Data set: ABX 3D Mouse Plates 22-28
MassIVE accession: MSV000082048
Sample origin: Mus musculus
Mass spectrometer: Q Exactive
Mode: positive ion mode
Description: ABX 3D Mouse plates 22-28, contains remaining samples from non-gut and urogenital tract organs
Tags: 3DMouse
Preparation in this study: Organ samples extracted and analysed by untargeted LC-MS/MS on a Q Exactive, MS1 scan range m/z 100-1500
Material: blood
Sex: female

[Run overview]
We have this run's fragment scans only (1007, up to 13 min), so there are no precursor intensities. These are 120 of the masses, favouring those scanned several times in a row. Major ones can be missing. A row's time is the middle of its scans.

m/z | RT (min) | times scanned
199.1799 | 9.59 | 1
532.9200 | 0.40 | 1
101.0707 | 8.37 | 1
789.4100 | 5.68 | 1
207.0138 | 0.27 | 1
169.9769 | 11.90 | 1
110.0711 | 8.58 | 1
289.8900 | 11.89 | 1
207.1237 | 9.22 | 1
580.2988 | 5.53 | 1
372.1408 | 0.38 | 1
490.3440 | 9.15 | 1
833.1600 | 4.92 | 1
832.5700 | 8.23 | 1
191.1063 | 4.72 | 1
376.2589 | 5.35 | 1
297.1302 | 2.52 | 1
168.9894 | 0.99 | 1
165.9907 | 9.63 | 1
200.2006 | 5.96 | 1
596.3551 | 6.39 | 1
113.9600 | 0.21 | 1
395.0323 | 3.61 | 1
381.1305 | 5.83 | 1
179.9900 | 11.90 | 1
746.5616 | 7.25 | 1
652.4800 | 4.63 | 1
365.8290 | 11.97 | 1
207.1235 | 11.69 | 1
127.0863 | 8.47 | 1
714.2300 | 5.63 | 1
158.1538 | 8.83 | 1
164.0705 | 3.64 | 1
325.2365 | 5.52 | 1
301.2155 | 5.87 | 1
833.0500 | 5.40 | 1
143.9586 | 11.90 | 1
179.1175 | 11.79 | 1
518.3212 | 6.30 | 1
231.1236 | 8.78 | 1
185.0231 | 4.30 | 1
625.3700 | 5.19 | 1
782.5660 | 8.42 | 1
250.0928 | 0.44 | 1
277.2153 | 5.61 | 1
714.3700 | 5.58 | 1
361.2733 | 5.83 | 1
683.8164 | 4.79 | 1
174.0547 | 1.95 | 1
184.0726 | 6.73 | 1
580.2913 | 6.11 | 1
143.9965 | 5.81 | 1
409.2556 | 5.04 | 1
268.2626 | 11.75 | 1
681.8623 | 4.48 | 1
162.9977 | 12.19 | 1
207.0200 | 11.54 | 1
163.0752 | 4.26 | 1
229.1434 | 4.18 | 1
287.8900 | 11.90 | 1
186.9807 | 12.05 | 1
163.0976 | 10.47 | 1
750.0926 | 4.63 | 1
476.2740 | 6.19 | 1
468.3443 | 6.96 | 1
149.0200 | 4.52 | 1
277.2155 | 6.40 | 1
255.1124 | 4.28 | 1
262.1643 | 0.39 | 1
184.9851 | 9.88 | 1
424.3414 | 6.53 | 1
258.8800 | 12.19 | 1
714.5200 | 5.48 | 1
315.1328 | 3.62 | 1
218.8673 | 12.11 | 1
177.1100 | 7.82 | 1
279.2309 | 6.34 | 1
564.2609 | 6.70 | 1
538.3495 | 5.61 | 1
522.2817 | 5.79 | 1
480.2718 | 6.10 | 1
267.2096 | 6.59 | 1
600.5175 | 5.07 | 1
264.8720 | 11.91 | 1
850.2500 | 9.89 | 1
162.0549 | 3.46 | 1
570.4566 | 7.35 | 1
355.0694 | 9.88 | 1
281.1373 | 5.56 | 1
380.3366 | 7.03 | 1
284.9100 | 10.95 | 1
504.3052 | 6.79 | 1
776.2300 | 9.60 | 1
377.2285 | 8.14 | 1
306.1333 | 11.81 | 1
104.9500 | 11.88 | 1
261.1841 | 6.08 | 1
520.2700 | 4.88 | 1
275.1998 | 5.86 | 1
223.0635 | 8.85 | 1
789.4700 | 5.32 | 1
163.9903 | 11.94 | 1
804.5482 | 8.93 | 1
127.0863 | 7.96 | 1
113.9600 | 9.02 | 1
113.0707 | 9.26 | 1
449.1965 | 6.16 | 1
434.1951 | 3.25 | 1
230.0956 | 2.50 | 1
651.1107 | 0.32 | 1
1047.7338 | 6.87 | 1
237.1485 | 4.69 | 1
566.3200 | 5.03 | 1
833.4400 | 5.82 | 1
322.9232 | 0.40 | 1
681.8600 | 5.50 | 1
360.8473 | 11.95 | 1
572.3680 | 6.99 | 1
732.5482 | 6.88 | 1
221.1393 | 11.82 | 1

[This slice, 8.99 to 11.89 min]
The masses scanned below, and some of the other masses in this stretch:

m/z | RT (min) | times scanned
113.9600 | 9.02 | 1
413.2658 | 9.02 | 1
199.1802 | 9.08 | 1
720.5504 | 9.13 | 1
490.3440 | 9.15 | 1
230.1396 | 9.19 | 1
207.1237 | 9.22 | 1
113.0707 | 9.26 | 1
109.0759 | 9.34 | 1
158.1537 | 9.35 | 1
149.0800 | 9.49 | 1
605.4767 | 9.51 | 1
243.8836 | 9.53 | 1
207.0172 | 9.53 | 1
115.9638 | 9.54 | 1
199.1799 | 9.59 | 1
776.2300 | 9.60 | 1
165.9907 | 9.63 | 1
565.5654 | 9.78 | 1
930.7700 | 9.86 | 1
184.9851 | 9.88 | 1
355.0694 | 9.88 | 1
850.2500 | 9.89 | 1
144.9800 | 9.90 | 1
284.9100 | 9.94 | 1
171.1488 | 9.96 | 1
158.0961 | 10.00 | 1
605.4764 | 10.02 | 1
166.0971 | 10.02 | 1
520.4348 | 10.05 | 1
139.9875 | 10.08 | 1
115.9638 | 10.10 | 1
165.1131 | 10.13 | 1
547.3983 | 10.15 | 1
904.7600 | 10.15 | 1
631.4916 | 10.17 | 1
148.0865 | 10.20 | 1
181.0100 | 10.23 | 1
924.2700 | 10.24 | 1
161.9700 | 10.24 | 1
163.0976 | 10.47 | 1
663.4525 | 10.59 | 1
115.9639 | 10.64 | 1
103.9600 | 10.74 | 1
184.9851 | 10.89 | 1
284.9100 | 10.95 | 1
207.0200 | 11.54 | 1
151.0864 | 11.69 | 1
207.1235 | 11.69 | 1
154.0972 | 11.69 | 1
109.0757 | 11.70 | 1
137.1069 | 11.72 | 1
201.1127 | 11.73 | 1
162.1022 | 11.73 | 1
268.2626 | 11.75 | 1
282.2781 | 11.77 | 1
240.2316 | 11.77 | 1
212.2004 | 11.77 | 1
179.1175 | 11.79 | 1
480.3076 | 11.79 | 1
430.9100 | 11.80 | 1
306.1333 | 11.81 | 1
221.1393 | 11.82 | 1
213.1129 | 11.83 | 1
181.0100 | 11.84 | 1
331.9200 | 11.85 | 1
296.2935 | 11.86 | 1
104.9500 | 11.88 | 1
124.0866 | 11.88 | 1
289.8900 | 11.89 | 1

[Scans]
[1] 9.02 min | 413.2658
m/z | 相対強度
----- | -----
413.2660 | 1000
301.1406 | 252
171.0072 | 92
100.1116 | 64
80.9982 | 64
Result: Ion C24H38NaO4+, likely [M+Na]+ of C24H38O4; structure open. Class: Benzene and substituted derivatives.
Fragment ions: 413.2660 = C24H38NaO4+ (precursor); 301.1406 = C16H22NaO4+

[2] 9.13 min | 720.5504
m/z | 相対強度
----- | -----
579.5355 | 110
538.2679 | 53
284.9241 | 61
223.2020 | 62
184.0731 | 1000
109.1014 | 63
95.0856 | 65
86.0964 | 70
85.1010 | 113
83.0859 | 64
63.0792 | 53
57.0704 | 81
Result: Best ion formula, uncertain: C39H79NO8P+. This scan alone may not settle the call.
Fragment ions: 579.5355 = C37H71O4+; 184.0731 = C5H15NO4P+; 109.1014 = C8H13+; 95.0856 = C7H11+; 86.0964 = C5H12N+; 85.1010 = C6H13+; 83.0859 = C6H11+; 57.0704 = C4H9+

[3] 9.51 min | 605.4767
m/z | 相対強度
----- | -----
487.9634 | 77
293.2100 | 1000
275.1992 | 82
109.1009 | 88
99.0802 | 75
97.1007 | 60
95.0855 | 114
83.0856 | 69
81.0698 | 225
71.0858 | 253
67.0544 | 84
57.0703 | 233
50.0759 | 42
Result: Best ion formula, uncertain: C37H65O6+.
Fragment ions: 293.2100 = C18H29O3+; 109.1009 = C8H13+; 99.0802 = C6H11O+; 97.1007 = C7H13+; 95.0855 = C7H11+; 83.0856 = C6H11+; 81.0698 = C6H9+; 71.0858 = C5H11+; 67.0544 = C5H7+; 57.0703 = C4H9+

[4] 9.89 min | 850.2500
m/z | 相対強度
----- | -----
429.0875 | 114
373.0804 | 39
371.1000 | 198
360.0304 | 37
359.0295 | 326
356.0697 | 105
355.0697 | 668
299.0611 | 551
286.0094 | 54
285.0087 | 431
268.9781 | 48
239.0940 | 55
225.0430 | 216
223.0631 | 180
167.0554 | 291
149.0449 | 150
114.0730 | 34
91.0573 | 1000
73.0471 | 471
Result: Reads as siloxane background ion.

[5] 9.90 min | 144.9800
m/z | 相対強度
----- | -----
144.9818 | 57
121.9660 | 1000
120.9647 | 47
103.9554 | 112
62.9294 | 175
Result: Reads as inorganic or metal-containing ion.

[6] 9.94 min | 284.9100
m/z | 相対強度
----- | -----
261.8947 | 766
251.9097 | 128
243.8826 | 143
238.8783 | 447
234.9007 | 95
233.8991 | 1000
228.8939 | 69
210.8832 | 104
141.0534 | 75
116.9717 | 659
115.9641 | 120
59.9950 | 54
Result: Reads as inorganic or metal-containing ion.

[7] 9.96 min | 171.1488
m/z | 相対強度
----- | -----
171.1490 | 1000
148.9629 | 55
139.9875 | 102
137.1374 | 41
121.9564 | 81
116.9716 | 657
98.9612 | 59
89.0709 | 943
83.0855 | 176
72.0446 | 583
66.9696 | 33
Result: Tentatively 3-Cyclohexyl-1,1-dimethylurea, CN(C)C(=O)NC1CCCCC1 (C9H18N2O, [M+H]+).
Fragment ions: 171.1490 = C9H19N2O+ (precursor); 89.0709 = C3H9N2O+; 83.0855 = C6H11+; 72.0446 = C3H6NO+
Candidates for C9H18N2O [M+H]+, with the chance of each: 3-Cyclohexyl-1,1-dimethylurea, CN(C)C(=O)NC1CCCCC1 0.56; something else 0.44

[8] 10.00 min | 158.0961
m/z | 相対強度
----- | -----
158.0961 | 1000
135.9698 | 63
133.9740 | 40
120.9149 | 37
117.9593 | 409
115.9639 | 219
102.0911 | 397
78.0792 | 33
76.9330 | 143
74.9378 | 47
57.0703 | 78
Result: Reads as inorganic or metal-containing ion.

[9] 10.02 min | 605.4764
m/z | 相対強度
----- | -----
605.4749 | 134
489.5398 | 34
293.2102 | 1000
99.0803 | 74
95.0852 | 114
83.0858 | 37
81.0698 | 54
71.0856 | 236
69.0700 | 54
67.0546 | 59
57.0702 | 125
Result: Best ion formula, uncertain: C37H65O6+.
Fragment ions: 605.4749 = C37H65O6+ (precursor); 293.2102 = C18H29O3+; 99.0803 = C6H11O+; 95.0852 = C7H11+; 81.0698 = C6H9+; 71.0856 = C5H11+; 69.0700 = C5H9+; 67.0546 = C5H7+; 57.0702 = C4H9+

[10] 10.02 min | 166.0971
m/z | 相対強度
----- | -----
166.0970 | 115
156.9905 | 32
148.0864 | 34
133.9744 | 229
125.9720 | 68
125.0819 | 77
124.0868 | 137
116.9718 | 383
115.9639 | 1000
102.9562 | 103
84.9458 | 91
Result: The ion is C8H12N3O+. This scan alone may not settle the call. Much of the strong signal is not assigned to this ion.

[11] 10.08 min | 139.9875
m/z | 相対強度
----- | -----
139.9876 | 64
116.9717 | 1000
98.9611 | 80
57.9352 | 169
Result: Reads as inorganic or metal-containing ion.

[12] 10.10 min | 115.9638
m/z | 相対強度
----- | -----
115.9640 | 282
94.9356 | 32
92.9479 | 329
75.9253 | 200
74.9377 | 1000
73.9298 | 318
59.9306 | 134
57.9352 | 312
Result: Reads as inorganic or metal-containing ion.

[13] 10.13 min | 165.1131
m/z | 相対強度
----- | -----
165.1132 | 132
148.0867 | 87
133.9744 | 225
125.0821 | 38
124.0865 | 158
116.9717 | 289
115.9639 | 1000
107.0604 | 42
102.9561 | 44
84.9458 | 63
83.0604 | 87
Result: Best ion formula, uncertain: C8H13N4+. This scan alone may not settle the call. Much of the strong signal is not assigned to this ion.

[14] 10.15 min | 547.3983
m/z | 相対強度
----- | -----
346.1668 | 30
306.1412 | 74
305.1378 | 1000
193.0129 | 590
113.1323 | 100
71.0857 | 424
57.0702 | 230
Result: Ion C33H55O6+, likely [M+H]+ of C33H54O6; structure open. Class: Benzene and substituted derivatives.
Fragment ions: 305.1378 = C17H21O5+; 193.0129 = C9H5O5+; 113.1323 = C8H17+; 71.0857 = C5H11+; 57.0702 = C4H9+

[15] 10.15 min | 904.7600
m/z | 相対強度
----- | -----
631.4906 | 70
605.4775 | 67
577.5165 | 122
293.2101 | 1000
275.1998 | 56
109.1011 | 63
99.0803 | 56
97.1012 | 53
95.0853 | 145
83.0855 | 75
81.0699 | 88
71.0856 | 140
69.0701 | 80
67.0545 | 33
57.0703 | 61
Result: Best ion formula, uncertain: C55H102NO8+.
Fragment ions: 605.4775 = C37H65O6+; 293.2101 = C18H29O3+; 275.1998 = C18H27O2+; 109.1011 = C8H13+; 99.0803 = C6H11O+; 97.1012 = C7H13+; 95.0853 = C7H11+; 83.0855 = C6H11+; 81.0699 = C6H9+; 71.0856 = C5H11+; 69.0701 = C5H9+; 57.0703 = C4H9+

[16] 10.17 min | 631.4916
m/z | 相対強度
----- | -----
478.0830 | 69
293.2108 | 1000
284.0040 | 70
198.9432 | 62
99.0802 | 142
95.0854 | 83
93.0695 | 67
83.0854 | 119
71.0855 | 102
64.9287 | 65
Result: Best ion formula, uncertain: C37H68NaO6+. This scan alone may not settle the call.
Fragment ions: 293.2108 = C18H29O3+; 99.0802 = C6H11O+; 95.0854 = C7H11+; 93.0695 = C7H9+; 83.0854 = C6H11+; 71.0855 = C5H11+

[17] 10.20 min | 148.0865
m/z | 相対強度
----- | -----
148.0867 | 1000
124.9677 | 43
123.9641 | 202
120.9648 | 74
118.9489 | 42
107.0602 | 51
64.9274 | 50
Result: Best ion formula, uncertain: C8H10N3+. This scan alone may not settle the call.

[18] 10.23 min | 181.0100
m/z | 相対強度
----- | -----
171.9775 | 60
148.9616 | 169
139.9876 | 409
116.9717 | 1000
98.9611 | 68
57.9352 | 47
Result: Reads as inorganic or metal-containing ion.

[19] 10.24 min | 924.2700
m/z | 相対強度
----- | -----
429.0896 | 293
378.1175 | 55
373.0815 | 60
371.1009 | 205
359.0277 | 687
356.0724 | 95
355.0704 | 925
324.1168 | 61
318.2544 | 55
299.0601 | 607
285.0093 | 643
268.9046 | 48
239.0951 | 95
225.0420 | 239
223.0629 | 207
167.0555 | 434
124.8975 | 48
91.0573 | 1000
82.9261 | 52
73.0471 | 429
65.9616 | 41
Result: Reads as siloxane background ion.

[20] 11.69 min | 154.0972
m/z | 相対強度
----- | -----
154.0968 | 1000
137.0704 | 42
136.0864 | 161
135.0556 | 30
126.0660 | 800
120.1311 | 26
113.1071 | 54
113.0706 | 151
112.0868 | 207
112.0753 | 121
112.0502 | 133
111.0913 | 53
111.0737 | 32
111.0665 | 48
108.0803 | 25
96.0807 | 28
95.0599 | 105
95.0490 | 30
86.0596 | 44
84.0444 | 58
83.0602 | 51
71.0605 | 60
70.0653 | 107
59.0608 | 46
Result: Ion C7H12N3O+, likely [M+H]+ of C7H11N3O; structure open.
Fragment ions: 154.0968 = C7H12N3O+ (precursor); 137.0704 = C7H9N2O+; 136.0864 = C7H10N3+; 126.0660 = C5H8N3O+; 113.0706 = C5H9N2O+; 112.0868 = C5H10N3+; 112.0753 = C6H10NO+; 112.0502 = C4H6N3O+; 111.0913 = C6H11N2+; 95.0599 = C5H7N2+; 86.0596 = C4H8NO+; 84.0444 = C4H6NO+; 83.0602 = C4H7N2+; 71.0605 = C3H7N2+; 70.0653 = C4H8N+; 59.0608 = C2H7N2+
Candidates for C7H11N3O [M+H]+, with the chance of each: N-Acetylhistamine, CC(=O)NCCc1c[nH]cn1 0.22; something else 0.78

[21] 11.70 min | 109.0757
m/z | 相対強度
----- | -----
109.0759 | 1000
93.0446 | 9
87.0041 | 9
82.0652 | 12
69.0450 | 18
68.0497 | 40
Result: The ion is C6H9N2+.
Fragment ions: 109.0759 = C6H9N2+ (precursor); 93.0446 = C5H5N2+; 82.0652 = C5H8N+; 69.0450 = C3H5N2+; 68.0497 = C4H6N+

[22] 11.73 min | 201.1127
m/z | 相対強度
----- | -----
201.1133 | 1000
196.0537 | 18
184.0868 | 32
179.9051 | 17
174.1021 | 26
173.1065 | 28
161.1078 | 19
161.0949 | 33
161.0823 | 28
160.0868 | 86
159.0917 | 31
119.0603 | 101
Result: Best ion formula, uncertain: C11H13N4+.
Fragment ions: 201.1133 = C11H13N4+ (precursor); 184.0868 = C11H10N3+; 174.1021 = C10H12N3+; 161.1078 = C10H13N2+; 161.0949 = C9H11N3+•; 161.0823 = C8H9N4+; 160.0868 = C9H10N3+; 159.0917 = C10H11N2+; 119.0603 = C7H7N2+

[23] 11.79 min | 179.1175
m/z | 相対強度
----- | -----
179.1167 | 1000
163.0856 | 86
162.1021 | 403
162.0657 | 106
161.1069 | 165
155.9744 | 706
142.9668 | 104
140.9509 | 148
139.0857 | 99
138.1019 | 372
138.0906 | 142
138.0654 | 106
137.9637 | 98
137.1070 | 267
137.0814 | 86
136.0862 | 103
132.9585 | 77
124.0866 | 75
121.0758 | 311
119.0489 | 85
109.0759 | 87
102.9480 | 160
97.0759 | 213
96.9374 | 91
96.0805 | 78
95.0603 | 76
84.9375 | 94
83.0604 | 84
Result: Best ion formula, uncertain: C10H15N2O+. The call may need more than this one scan.

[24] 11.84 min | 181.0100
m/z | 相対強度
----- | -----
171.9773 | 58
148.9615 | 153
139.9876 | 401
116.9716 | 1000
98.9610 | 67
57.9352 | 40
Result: Reads as inorganic or metal-containing ion.

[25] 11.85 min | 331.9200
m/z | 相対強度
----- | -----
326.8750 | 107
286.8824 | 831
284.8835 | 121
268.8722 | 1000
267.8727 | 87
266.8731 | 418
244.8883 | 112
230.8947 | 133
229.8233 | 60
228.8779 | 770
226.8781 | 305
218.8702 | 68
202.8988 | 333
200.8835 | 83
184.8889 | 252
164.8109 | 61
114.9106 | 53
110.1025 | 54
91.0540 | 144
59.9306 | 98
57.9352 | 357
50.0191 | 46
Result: Reads as inorganic or metal-containing ion.

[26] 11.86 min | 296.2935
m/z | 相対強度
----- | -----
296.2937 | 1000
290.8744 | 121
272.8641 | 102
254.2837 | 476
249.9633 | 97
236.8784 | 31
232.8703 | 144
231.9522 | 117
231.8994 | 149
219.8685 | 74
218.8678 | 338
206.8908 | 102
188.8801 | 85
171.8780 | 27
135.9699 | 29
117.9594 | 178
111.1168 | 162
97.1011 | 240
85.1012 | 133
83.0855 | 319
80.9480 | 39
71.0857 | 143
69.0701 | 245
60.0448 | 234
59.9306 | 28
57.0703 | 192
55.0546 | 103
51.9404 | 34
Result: Best ion formula, uncertain: C19H38NO+. This scan alone may not settle the call.
Fragment ions: 296.2937 = C19H38NO+ (precursor); 254.2837 = C17H36N+; 111.1168 = C8H15+; 97.1011 = C7H13+; 85.1012 = C6H13+; 83.0855 = C6H11+; 71.0857 = C5H11+; 69.0701 = C5H9+; 60.0448 = C2H6NO+; 57.0703 = C4H9+; 55.0546 = C4H7+

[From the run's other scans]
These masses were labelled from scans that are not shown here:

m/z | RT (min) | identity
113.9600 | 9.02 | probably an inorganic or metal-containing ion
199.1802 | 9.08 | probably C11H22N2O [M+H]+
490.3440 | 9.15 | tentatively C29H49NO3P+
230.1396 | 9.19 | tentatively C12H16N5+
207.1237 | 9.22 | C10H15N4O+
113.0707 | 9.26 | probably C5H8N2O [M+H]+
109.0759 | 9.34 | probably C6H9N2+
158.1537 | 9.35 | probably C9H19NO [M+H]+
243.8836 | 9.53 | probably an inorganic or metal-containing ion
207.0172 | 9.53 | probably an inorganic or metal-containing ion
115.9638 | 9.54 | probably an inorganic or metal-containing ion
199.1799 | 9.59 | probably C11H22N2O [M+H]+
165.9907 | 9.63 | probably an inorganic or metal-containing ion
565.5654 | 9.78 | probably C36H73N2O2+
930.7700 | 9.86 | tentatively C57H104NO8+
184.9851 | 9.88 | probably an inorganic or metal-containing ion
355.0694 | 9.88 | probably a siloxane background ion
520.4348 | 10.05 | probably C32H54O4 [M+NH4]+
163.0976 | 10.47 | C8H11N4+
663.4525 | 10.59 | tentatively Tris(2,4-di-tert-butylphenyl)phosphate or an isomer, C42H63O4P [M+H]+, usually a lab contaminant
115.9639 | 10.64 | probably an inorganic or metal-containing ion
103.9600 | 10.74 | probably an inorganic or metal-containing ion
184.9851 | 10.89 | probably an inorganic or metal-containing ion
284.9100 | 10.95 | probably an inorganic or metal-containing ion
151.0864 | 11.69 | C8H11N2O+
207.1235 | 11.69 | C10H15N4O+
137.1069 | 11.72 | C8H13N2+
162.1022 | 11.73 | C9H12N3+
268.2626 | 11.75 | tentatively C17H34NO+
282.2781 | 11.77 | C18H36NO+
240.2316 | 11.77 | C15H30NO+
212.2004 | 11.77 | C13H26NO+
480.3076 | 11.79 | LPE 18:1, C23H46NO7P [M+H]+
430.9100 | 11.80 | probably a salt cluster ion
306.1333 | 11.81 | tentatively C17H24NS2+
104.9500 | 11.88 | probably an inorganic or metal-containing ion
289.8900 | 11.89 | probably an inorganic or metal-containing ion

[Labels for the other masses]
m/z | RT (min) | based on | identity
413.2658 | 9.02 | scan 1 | probably C24H38O4 [M+Na]+
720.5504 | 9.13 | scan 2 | tentatively C39H79NO8P+
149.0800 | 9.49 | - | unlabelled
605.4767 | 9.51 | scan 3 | tentatively C37H65O6+
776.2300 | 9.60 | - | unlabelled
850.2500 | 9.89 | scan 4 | probably a siloxane background ion
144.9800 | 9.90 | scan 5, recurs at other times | probably an inorganic or metal-containing ion (perhaps background, or a peak's tail)
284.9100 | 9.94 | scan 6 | probably an inorganic or metal-containing ion
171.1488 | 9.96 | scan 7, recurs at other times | tentatively 3-Cyclohexyl-1,1-dimethylurea, C9H18N2O [M+H]+ (perhaps background, or a peak's tail)
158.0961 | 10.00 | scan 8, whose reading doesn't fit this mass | unlabelled
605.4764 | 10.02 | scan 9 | tentatively C37H65O6+
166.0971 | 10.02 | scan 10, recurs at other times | probably C8H12N3O+ (the spectrum may be mixed) (perhaps background, or a peak's tail)
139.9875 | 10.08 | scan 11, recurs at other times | probably an inorganic or metal-containing ion (perhaps background, or a peak's tail)
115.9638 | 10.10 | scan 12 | probably an inorganic or metal-containing ion
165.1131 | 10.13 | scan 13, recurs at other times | tentatively C8H13N4+ (the spectrum may be mixed) (perhaps background, or a peak's tail)
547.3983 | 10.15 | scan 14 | probably C33H54O6 [M+H]+
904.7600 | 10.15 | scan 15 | tentatively C55H102NO8+
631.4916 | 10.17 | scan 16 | tentatively C37H68NaO6+
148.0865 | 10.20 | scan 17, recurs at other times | tentatively C8H10N3+ (perhaps background, or a peak's tail)
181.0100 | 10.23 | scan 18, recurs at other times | probably an inorganic or metal-containing ion (perhaps background, or a peak's tail)
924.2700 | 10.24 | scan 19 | probably a siloxane background ion
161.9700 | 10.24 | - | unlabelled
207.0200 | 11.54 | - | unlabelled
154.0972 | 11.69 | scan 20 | probably C7H11N3O [M+H]+
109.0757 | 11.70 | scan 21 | C6H9N2+
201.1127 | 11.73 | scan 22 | tentatively C11H13N4+
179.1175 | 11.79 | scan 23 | tentatively C10H15N2O+
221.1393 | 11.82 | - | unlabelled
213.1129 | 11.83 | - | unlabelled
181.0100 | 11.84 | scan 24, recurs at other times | probably an inorganic or metal-containing ion (perhaps background, or a peak's tail)
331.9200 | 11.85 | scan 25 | probably an inorganic or metal-containing ion
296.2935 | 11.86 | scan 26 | tentatively C19H38NO+
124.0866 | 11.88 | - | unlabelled